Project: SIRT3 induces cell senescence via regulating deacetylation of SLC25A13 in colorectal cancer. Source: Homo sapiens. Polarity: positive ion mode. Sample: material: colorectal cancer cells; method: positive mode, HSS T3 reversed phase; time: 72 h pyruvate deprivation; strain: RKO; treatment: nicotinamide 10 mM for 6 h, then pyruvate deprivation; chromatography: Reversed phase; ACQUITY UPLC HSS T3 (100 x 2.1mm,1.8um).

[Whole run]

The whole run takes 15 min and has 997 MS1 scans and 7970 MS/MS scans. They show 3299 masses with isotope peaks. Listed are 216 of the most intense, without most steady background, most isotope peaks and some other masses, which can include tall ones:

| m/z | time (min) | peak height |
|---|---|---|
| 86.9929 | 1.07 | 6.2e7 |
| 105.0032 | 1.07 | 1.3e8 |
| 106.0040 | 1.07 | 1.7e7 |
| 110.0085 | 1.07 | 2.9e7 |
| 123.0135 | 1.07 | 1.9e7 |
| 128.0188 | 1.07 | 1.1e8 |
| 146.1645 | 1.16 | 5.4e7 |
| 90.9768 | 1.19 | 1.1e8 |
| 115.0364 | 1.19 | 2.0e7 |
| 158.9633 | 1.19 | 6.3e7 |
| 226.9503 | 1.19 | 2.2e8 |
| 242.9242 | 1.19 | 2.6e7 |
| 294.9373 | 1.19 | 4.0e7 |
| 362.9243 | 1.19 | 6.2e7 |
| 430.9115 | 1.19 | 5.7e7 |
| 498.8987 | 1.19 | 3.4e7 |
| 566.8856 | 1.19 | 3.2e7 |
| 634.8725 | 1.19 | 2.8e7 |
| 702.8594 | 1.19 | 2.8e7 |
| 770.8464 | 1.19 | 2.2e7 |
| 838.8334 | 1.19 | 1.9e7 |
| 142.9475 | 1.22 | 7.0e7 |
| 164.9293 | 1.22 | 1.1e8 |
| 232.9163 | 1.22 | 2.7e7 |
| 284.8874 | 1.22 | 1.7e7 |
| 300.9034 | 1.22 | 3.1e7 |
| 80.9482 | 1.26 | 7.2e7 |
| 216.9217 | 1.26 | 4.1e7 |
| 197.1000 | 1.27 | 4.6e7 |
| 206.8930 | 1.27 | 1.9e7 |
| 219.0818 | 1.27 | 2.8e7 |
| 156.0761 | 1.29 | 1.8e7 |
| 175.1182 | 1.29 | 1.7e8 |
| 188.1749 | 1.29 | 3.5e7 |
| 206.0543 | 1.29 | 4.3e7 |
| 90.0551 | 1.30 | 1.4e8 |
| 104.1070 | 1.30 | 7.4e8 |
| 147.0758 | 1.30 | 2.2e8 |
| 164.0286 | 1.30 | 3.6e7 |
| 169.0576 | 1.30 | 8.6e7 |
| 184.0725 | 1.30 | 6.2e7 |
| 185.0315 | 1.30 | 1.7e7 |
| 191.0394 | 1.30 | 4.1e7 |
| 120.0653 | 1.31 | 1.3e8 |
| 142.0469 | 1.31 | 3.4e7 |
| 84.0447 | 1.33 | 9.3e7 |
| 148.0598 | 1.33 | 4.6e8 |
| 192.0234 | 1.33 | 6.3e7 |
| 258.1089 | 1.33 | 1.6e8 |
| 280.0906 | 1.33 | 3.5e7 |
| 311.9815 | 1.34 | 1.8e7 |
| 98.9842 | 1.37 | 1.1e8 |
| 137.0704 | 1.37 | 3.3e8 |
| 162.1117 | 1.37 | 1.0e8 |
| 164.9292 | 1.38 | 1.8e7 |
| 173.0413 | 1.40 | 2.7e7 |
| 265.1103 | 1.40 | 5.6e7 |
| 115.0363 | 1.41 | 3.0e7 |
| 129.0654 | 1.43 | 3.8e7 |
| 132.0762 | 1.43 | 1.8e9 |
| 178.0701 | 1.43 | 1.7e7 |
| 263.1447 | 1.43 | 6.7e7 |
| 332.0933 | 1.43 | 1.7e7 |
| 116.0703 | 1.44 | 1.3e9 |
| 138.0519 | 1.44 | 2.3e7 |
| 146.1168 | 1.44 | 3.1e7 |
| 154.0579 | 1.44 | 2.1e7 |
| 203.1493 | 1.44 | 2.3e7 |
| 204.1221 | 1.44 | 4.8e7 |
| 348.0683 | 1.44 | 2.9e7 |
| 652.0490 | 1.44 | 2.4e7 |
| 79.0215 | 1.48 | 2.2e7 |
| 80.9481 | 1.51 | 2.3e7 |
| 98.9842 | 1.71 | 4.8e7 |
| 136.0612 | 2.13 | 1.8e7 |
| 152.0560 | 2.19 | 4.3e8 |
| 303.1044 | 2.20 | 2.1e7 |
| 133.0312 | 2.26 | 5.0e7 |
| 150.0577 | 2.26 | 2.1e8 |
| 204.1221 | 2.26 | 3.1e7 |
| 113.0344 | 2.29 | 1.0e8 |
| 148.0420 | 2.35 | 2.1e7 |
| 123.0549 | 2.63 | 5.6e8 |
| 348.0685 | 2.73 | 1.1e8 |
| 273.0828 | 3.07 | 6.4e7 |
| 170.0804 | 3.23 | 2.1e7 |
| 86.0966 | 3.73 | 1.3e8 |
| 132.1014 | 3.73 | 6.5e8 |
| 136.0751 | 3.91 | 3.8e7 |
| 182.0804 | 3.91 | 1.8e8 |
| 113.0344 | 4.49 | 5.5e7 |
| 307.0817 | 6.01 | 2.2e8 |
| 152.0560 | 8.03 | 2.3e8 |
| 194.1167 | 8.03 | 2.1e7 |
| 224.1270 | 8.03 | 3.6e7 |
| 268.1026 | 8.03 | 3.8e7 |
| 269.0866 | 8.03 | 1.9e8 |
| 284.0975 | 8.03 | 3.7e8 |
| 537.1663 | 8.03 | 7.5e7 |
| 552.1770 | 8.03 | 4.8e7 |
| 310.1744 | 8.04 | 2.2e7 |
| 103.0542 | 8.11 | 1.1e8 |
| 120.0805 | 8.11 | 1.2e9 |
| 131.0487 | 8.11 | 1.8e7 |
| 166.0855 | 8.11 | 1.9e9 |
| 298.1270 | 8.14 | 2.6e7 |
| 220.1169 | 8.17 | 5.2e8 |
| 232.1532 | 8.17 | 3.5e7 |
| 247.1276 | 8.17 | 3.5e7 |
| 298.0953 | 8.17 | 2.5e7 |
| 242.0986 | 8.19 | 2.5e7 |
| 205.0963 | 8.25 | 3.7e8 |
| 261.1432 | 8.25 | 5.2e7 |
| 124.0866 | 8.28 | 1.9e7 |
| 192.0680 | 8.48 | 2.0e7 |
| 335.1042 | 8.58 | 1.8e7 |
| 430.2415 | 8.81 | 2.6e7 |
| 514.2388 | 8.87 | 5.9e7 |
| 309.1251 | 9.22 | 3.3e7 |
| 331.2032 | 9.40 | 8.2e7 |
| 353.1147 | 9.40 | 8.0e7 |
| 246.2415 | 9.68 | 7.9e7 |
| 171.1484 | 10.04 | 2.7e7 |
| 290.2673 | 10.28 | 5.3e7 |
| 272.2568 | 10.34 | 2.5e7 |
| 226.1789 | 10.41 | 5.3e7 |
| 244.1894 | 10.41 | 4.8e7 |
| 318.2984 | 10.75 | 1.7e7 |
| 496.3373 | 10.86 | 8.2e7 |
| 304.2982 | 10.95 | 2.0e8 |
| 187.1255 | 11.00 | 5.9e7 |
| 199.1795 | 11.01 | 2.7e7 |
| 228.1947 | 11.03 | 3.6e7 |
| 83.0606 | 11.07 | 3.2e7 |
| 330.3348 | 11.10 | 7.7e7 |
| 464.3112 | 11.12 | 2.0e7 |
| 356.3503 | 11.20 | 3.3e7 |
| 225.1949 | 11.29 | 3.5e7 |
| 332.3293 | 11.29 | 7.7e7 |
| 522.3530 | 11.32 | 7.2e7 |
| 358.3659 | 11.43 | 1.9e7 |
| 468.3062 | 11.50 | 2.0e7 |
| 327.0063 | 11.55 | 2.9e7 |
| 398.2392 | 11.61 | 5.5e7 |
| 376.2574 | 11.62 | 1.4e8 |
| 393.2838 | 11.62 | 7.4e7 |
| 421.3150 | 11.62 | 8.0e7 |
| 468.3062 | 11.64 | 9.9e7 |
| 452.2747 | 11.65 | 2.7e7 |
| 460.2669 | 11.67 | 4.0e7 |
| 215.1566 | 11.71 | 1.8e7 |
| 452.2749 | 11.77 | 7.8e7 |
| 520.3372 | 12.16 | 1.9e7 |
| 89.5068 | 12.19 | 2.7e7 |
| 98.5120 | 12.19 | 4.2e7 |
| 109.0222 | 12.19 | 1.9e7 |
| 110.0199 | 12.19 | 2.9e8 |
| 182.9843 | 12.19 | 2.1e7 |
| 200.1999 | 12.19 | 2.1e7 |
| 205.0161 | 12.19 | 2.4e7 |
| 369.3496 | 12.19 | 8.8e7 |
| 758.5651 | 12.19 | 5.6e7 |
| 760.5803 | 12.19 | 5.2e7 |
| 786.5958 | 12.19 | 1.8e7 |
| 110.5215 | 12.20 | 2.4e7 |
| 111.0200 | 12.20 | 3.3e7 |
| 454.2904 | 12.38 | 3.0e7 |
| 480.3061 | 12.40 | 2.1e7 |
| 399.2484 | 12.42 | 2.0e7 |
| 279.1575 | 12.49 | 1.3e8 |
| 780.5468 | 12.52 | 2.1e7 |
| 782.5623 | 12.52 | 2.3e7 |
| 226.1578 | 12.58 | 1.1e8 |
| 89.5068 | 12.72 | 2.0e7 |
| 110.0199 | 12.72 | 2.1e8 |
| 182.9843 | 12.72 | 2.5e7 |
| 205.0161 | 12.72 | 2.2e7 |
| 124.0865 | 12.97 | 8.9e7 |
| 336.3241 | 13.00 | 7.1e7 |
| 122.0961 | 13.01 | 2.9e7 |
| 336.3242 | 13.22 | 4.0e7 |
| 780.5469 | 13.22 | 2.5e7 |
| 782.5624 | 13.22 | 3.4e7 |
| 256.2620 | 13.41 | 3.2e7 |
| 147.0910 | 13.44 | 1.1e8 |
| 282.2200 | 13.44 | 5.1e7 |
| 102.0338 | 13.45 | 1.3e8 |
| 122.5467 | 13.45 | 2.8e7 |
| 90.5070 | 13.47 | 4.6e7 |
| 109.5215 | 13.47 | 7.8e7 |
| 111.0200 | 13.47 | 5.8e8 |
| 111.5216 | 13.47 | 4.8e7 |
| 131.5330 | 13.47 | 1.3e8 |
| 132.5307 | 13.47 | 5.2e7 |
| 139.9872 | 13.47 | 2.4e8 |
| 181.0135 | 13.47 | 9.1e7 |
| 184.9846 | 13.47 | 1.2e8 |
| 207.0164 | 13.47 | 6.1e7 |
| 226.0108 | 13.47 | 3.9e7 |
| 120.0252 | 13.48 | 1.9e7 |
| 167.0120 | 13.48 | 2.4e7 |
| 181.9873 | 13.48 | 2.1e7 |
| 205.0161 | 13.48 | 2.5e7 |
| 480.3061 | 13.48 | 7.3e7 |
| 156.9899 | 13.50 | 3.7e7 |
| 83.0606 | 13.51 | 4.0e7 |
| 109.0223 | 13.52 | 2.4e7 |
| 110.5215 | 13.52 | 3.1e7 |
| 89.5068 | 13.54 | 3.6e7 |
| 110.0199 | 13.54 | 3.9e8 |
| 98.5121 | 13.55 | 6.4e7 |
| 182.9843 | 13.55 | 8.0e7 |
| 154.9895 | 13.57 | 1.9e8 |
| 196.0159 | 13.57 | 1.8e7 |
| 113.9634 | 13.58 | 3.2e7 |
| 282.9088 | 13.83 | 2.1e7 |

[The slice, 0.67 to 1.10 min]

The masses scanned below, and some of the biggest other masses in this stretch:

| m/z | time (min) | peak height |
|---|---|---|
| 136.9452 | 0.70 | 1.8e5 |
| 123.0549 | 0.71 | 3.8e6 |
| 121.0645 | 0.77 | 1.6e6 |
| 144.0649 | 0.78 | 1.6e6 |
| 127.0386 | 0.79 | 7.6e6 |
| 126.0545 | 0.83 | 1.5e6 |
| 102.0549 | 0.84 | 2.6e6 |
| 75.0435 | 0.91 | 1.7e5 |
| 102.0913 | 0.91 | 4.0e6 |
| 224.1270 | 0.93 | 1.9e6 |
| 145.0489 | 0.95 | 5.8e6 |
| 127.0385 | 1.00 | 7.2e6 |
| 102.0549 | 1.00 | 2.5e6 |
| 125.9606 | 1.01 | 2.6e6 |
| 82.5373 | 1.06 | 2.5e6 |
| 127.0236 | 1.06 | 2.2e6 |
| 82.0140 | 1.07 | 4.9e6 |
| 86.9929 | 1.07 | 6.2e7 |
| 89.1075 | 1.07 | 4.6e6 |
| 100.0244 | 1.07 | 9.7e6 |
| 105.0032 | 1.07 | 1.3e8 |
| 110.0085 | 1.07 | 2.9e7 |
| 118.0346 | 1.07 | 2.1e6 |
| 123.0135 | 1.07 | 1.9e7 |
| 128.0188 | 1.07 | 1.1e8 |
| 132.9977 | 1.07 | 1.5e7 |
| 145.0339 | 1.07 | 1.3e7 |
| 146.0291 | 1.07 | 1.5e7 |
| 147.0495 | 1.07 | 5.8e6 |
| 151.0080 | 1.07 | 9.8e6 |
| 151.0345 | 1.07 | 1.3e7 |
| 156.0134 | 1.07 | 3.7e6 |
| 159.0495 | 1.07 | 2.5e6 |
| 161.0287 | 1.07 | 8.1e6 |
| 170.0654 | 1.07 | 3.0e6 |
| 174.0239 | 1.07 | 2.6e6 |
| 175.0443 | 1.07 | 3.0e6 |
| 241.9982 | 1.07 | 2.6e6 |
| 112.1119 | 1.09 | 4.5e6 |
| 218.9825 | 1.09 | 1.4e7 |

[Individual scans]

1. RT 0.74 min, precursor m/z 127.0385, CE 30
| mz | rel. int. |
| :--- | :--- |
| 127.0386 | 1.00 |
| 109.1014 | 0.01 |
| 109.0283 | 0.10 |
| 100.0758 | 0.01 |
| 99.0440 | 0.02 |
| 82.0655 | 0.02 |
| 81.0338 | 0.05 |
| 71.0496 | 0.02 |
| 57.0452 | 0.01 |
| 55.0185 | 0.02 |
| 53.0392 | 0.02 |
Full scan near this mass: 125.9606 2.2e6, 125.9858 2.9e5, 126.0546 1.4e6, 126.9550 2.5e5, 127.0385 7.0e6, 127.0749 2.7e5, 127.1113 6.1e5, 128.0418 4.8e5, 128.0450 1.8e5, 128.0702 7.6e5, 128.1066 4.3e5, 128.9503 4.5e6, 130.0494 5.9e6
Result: Composition C6H7O3+; not identified further. Estimated probability 1.00.
Assigned peaks:
- 53.0392 = C4H5+
- 55.0185 = C3H3O+
- 71.0496 = C4H7O+
- 81.0338 = C5H5O+
- 99.0440 = C5H7O2+
- 109.0283 = C6H5O2+
- 127.0386 = precursor

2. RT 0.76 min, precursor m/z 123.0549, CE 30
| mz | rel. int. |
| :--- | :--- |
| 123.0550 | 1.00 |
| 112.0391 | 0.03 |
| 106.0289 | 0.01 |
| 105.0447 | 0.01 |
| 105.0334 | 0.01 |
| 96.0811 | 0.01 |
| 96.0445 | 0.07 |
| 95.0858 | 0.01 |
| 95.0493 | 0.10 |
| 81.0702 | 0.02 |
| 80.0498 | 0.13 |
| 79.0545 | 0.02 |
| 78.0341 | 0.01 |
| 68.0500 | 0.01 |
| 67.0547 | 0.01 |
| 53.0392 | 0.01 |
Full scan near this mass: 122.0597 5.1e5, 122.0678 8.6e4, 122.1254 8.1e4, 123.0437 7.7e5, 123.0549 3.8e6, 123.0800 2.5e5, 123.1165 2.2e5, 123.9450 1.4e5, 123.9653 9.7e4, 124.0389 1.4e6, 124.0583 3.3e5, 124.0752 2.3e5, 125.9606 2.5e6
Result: Level 3: C6H6N2O | [M+H]+ | Nicotinamide or isomer | NC(=O)c1cccnc1 The isomer Isonicotinamide (NC(=O)c1ccncc1) fits about as well.
Assigned peaks:
- 53.0392 = C4H5+
- 68.0500 = C4H6N+
- 78.0341 = C5H4N+
- 80.0498 = C5H6N+
- 96.0445 = C5H6NO+
- 105.0447 = C6H5N2+
- 106.0289 = C6H4NO+
- 123.0550 = precursor

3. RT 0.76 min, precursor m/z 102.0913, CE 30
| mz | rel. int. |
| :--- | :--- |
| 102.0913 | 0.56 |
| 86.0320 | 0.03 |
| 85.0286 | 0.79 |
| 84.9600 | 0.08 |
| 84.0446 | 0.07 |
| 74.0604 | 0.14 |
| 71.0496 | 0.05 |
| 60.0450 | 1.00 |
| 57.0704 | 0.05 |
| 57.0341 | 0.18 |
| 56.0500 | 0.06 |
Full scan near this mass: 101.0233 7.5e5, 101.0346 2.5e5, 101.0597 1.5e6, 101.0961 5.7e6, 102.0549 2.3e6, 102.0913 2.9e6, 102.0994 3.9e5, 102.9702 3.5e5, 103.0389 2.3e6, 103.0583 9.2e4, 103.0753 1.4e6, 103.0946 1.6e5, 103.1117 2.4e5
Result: Composition C5H12NO+; not identified further. Estimated probability 0.90.
Assigned peaks:
- 56.0500 = C3H6N+
- 57.0341 = C3H5O+
- 57.0704 = C4H9+
- 60.0450 = C2H6NO+
- 71.0496 = C4H7O+
- 74.0604 = C3H8NO+
- 102.0913 = precursor

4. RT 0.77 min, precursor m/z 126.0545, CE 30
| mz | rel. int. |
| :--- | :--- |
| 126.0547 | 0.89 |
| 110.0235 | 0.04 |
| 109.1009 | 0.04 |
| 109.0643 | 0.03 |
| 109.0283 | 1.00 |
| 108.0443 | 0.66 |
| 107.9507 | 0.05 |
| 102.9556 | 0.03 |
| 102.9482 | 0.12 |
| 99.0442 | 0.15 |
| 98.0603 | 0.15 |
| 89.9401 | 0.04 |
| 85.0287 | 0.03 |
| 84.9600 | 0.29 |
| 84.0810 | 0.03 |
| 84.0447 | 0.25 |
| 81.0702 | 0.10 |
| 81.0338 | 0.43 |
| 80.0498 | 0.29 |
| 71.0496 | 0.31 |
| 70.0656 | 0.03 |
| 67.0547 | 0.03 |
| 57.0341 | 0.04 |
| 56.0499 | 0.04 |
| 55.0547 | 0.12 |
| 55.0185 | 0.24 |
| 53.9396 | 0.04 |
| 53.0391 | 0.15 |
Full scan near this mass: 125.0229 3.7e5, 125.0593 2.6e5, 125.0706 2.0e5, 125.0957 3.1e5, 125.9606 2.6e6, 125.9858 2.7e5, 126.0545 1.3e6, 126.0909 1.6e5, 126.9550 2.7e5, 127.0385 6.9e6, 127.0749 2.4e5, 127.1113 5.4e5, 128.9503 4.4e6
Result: Composition C6H8NO2+; not identified further. Estimated probability 0.99.
Assigned peaks:
- 53.0391 = C4H5+
- 55.0185 = C3H3O+
- 55.0547 = C4H7+
- 56.0499 = C3H6N+
- 71.0496 = C4H7O+
- 80.0498 = C5H6N+
- 81.0338 = C5H5O+
- 84.0447 = C4H6NO+
- 98.0603 = C5H8NO+
- 99.0442 = C5H7O2+
- 108.0443 = C6H6NO+
- 109.0283 = C6H5O2+
- 126.0547 = precursor

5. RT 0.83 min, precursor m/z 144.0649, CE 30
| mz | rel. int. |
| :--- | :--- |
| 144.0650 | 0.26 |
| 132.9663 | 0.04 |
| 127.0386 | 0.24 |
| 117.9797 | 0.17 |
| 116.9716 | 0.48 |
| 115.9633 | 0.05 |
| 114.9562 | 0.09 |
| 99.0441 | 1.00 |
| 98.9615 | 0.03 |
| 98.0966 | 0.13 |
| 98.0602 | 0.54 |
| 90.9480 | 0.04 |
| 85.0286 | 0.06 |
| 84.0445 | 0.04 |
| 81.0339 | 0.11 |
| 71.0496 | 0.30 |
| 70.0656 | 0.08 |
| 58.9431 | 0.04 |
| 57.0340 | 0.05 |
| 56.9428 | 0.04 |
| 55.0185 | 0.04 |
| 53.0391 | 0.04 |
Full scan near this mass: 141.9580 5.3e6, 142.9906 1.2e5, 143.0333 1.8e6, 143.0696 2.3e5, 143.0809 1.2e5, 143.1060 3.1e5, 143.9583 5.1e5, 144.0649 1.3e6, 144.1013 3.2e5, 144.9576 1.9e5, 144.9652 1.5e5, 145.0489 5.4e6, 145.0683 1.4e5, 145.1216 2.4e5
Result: Composition C6H10NO3+; not identified further. Estimated probability 1.00.
Assigned peaks:
- 53.0391 = C4H5+
- 57.0340 = C3H5O+
- 70.0656 = C4H8N+
- 71.0496 = C4H7O+
- 81.0339 = C5H5O+
- 84.0445 = C4H6NO+
- 85.0286 = C4H5O2+
- 98.0602 = C5H8NO+
- 99.0441 = C5H7O2+
- 127.0386 = C6H7O3+
- 144.0650 = precursor

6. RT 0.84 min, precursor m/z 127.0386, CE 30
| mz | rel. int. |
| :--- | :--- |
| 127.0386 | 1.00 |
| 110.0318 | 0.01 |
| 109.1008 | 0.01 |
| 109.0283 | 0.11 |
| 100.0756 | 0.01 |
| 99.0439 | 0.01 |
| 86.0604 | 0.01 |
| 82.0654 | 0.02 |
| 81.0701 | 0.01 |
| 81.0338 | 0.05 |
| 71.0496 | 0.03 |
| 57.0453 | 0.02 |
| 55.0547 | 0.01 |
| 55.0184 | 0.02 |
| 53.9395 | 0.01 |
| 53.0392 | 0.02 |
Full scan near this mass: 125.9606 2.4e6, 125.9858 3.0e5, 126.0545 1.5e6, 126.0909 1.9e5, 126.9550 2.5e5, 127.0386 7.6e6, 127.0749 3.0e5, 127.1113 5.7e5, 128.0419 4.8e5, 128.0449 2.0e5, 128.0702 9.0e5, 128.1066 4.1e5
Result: Composition C6H7O3+; not identified further. Estimated probability 1.00.
Assigned peaks:
- 53.0392 = C4H5+
- 55.0184 = C3H3O+
- 55.0547 = C4H7+
- 71.0496 = C4H7O+
- 81.0338 = C5H5O+
- 99.0439 = C5H7O2+
- 109.0283 = C6H5O2+
- 127.0386 = precursor

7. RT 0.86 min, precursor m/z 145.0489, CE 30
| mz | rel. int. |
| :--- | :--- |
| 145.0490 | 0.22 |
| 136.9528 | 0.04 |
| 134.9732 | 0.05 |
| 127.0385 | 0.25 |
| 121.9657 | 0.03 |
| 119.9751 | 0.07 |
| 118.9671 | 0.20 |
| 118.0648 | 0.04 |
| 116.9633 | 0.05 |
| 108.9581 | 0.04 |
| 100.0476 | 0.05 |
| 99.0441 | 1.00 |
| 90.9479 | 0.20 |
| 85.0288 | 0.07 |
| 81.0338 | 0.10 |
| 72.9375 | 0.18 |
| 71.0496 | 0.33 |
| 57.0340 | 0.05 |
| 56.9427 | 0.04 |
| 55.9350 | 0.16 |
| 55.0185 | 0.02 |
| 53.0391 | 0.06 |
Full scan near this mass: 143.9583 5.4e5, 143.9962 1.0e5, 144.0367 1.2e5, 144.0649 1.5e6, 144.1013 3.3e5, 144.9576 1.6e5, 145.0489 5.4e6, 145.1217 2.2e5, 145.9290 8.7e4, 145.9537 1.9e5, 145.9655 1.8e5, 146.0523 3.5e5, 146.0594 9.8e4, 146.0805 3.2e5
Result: Composition C6H9O4+; not identified further. Estimated probability 1.00.
Assigned peaks:
- 53.0391 = C4H5+
- 57.0340 = C3H5O+
- 71.0496 = C4H7O+
- 81.0338 = C5H5O+
- 85.0288 = C4H5O2+
- 99.0441 = C5H7O2+
- 127.0385 = C6H7O3+
- 145.0490 = precursor

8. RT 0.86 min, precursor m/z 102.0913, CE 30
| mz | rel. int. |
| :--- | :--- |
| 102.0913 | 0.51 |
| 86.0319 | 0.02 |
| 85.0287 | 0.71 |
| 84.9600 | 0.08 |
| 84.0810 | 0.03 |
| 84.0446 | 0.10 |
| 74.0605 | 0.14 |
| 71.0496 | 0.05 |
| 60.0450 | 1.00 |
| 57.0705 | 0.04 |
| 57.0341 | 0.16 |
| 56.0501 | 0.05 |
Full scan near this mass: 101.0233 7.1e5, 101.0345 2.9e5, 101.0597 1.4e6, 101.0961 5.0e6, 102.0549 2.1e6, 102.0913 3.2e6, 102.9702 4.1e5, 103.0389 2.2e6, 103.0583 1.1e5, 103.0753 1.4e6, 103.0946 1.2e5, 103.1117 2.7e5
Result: Composition C5H12NO+; not identified further. Estimated probability 0.90.
Assigned peaks:
- 56.0501 = C3H6N+
- 57.0341 = C3H5O+
- 60.0450 = C2H6NO+
- 71.0496 = C4H7O+
- 74.0605 = C3H8NO+
- 102.0913 = precursor

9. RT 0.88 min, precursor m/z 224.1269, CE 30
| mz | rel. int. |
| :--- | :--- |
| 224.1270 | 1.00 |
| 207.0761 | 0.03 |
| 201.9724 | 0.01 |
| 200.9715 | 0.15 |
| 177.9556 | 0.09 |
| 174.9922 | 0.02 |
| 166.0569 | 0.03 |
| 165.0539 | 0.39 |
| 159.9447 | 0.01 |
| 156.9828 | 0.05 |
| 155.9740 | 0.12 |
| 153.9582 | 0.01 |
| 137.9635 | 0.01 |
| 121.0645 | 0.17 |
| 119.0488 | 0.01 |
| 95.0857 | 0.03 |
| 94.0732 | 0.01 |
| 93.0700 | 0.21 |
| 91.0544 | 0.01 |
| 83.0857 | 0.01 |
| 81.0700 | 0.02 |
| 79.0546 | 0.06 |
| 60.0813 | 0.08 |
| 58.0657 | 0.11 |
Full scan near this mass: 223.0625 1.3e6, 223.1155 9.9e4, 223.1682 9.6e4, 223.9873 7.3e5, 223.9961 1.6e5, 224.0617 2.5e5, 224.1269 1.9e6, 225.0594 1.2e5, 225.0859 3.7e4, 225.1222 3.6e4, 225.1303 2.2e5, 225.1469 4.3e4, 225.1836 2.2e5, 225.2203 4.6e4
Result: Composition C12H18NO3+; not identified further. Estimated probability 1.00.
Assigned peaks:
- 58.0657 = C3H8N+
- 60.0813 = C3H10N+
- 79.0546 = C6H7+
- 81.0700 = C6H9+
- 93.0700 = C7H9+
- 95.0857 = C7H11+
- 121.0645 = C8H9O+
- 165.0539 = C9H9O3+
- 224.1270 = precursor

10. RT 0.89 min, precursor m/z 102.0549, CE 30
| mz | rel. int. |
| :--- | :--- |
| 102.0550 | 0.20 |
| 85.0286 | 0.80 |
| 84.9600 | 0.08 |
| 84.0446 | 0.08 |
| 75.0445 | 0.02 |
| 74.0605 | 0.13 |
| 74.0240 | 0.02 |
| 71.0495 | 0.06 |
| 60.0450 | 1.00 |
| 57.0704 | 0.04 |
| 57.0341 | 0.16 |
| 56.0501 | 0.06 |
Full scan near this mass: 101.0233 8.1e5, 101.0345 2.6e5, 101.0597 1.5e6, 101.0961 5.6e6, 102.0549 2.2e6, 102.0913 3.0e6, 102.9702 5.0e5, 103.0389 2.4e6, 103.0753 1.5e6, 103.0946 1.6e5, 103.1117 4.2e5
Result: Composition C4H8NO2+; not identified further. Estimated probability 0.99.
Assigned peaks:
- 56.0501 = C3H6N+
- 57.0341 = C3H5O+
- 60.0450 = C2H6NO+
- 74.0605 = C3H8NO+
- 84.0446 = C4H6NO+
- 85.0286 = C4H5O2+
- 102.0550 = precursor

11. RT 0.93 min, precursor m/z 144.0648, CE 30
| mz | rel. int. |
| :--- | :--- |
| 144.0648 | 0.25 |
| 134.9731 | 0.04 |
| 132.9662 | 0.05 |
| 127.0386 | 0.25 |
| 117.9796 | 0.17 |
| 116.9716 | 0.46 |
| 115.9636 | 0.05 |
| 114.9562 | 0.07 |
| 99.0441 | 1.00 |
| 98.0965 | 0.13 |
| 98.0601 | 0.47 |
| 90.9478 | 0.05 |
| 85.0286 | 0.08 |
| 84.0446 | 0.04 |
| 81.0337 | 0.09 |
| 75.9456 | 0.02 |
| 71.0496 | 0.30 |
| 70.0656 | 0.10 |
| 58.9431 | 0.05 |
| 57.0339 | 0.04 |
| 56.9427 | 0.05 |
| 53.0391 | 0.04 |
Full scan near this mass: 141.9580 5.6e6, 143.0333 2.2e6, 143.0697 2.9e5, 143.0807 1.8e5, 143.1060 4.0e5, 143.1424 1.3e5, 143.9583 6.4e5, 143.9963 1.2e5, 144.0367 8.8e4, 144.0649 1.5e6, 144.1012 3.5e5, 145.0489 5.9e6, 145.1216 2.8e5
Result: Composition C6H10NO3+; not identified further. Estimated probability 1.00.
Assigned peaks:
- 57.0339 = C3H5O+
- 70.0656 = C4H8N+
- 71.0496 = C4H7O+
- 81.0337 = C5H5O+
- 84.0446 = C4H6NO+
- 85.0286 = C4H5O2+
- 98.0601 = C5H8NO+
- 99.0441 = C5H7O2+
- 127.0386 = C6H7O3+
- 144.0648 = precursor

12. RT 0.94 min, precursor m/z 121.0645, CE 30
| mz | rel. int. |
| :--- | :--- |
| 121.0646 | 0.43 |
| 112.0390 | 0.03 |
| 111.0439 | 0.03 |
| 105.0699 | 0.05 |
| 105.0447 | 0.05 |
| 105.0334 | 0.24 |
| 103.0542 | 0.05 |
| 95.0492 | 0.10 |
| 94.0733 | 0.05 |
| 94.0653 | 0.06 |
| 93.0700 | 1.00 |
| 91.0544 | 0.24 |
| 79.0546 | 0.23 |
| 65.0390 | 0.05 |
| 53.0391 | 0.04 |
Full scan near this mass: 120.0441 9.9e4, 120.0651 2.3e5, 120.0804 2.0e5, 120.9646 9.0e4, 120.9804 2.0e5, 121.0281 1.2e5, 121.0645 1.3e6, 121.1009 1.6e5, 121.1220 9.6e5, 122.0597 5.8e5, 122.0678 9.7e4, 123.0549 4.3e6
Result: Composition C8H9O+; not identified further. Estimated probability 1.00. Likely class: Benzene and substituted derivatives.
Assigned peaks:
- 53.0391 = C4H5+
- 65.0390 = C5H5+
- 79.0546 = C6H7+
- 91.0544 = C7H7+
- 93.0700 = C7H9+
- 95.0492 = C6H7O+
- 103.0542 = C8H7+
- 105.0334 = C7H5O+
- 121.0646 = precursor

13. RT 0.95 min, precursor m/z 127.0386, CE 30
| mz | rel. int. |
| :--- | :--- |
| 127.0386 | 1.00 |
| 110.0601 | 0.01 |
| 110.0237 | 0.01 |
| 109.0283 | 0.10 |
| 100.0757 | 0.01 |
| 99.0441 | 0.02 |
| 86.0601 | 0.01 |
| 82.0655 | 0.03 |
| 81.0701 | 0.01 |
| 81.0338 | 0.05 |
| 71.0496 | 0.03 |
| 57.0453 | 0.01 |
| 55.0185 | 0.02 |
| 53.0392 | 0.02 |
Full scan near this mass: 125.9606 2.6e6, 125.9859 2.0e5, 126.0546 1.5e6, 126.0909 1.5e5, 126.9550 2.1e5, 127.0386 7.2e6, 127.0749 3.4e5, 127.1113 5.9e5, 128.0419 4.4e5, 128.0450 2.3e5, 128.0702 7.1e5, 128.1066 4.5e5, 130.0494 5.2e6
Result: Composition C6H7O3+; not identified further. Estimated probability 1.00.
Assigned peaks:
- 53.0392 = C4H5+
- 55.0185 = C3H3O+
- 71.0496 = C4H7O+
- 81.0338 = C5H5O+
- 99.0441 = C5H7O2+
- 109.0283 = C6H5O2+
- 127.0386 = precursor

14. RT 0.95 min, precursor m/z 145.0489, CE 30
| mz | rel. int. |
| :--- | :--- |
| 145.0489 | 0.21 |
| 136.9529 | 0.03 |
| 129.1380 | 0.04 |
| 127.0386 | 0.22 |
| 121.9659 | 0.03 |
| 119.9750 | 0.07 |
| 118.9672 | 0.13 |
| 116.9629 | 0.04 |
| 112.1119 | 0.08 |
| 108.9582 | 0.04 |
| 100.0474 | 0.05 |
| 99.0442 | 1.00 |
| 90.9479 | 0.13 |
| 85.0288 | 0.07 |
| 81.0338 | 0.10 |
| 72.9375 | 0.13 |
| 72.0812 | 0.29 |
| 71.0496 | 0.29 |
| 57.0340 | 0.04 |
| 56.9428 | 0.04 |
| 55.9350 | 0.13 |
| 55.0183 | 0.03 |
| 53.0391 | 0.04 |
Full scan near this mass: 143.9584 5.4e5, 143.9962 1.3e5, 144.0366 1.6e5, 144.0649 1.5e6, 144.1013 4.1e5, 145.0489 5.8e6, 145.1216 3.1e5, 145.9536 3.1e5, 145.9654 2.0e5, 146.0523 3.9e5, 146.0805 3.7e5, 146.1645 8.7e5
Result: Composition C6H9O4+; not identified further. Estimated probability 1.00.
Assigned peaks:
- 57.0340 = C3H5O+
- 71.0496 = C4H7O+
- 81.0338 = C5H5O+
- 85.0288 = C4H5O2+
- 99.0442 = C5H7O2+
- 127.0386 = C6H7O3+
- 145.0489 = precursor

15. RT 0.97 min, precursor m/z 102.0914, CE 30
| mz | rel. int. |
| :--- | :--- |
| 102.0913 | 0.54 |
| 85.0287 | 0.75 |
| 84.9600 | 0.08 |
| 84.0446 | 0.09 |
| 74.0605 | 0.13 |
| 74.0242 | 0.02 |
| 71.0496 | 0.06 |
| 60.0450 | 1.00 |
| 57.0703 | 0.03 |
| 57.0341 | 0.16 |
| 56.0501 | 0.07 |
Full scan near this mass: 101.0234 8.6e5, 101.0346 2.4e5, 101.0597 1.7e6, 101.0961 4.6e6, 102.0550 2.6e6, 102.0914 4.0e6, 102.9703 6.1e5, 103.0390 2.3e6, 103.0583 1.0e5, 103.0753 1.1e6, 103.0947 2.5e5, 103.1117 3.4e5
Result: Composition C5H12NO+; not identified further. Estimated probability 0.90.
Assigned peaks:
- 56.0501 = C3H6N+
- 57.0341 = C3H5O+
- 60.0450 = C2H6NO+
- 71.0496 = C4H7O+
- 74.0605 = C3H8NO+
- 102.0913 = precursor

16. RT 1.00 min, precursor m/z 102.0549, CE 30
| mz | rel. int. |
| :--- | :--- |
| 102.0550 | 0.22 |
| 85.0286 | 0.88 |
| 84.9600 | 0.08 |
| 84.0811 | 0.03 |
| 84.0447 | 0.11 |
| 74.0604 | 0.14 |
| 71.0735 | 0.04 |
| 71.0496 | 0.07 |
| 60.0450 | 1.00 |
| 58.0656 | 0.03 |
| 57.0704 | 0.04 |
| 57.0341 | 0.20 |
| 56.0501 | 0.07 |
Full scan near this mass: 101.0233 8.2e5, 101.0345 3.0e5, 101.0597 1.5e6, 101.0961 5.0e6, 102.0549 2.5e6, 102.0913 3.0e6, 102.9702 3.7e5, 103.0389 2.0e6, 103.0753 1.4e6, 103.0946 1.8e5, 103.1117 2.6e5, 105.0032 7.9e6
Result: Composition C4H8NO2+; not identified further. Estimated probability 0.99.
Assigned peaks:
- 56.0501 = C3H6N+
- 57.0341 = C3H5O+
- 60.0450 = C2H6NO+
- 74.0604 = C3H8NO+
- 84.0447 = C4H6NO+
- 85.0286 = C4H5O2+
- 102.0550 = precursor

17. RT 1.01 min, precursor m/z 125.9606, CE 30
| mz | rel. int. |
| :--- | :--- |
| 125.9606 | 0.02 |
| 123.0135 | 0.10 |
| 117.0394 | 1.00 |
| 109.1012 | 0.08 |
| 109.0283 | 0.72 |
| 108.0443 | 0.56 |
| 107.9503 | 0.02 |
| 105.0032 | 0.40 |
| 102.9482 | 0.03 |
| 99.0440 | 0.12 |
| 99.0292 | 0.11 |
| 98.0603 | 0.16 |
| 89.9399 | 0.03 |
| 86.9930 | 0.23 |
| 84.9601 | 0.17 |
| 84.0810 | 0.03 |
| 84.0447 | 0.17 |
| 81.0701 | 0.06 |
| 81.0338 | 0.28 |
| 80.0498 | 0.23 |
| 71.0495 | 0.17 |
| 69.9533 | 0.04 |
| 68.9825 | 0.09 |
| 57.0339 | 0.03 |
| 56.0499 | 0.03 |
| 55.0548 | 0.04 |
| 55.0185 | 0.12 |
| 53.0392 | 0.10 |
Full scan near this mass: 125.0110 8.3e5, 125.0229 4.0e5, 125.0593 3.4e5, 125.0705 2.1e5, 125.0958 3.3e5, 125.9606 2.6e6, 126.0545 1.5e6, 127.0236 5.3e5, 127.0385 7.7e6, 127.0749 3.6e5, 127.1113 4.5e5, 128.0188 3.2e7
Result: Formula: undetermined. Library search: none.

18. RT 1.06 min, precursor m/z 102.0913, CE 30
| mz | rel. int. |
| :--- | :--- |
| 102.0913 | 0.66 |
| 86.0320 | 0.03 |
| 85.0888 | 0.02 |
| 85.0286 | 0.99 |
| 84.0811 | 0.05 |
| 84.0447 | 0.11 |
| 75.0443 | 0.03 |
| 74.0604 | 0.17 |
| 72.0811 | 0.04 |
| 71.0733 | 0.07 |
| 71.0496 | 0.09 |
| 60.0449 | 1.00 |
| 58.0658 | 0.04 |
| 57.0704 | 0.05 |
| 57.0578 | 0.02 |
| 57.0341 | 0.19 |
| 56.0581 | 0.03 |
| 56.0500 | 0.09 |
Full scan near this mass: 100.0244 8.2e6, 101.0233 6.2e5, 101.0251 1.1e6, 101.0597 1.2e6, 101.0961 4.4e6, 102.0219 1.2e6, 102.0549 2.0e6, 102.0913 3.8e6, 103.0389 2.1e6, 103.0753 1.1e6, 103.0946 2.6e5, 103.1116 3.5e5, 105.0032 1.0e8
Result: Composition C5H12NO+; not identified further. Estimated probability 0.90.
Assigned peaks:
- 56.0500 = C3H6N+
- 57.0341 = C3H5O+
- 57.0704 = C4H9+
- 58.0658 = C3H8N+
- 60.0449 = C2H6NO+
- 71.0496 = C4H7O+
- 74.0604 = C3H8NO+
- 84.0811 = C5H10N+
- 102.0913 = precursor

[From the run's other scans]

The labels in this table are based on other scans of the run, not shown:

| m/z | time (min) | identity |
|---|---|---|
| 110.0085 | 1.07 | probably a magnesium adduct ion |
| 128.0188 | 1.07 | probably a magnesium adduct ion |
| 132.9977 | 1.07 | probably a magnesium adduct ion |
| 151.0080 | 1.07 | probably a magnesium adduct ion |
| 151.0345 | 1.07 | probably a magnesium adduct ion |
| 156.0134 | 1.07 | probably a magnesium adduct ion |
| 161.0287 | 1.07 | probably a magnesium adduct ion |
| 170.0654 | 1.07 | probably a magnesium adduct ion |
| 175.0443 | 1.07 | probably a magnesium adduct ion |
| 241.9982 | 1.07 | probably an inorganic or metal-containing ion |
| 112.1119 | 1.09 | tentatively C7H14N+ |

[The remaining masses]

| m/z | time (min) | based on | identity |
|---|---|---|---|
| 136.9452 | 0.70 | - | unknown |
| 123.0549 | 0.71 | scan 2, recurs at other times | tentatively Nicotinamide or an isomer, C6H6N2O [M+H]+ (perhaps background, or a peak's tail) |
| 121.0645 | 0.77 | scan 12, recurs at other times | C8H9O+ (perhaps background, or a peak's tail) |
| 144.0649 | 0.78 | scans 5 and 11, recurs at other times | C6H10NO3+ (perhaps background, or a peak's tail) |
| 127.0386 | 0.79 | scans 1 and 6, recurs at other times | C6H7O3+ (perhaps background, or a peak's tail) |
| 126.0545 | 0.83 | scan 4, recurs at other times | C6H8NO2+ (perhaps background, or a peak's tail) |
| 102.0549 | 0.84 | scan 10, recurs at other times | C4H8NO2+ (perhaps background, or a peak's tail) |
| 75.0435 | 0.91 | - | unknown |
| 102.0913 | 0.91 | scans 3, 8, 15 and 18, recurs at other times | C5H12NO+ (perhaps background, or a peak's tail) |
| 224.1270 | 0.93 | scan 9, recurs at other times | C12H18NO3+ (perhaps background, or a peak's tail) |
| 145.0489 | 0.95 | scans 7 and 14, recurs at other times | C6H9O4+ (perhaps background, or a peak's tail) |
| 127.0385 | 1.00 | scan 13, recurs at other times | C6H7O3+ (perhaps background, or a peak's tail) |
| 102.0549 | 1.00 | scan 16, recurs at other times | C4H8NO2+ (perhaps background, or a peak's tail) |
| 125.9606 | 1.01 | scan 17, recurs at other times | unknown (perhaps background, or a peak's tail) |
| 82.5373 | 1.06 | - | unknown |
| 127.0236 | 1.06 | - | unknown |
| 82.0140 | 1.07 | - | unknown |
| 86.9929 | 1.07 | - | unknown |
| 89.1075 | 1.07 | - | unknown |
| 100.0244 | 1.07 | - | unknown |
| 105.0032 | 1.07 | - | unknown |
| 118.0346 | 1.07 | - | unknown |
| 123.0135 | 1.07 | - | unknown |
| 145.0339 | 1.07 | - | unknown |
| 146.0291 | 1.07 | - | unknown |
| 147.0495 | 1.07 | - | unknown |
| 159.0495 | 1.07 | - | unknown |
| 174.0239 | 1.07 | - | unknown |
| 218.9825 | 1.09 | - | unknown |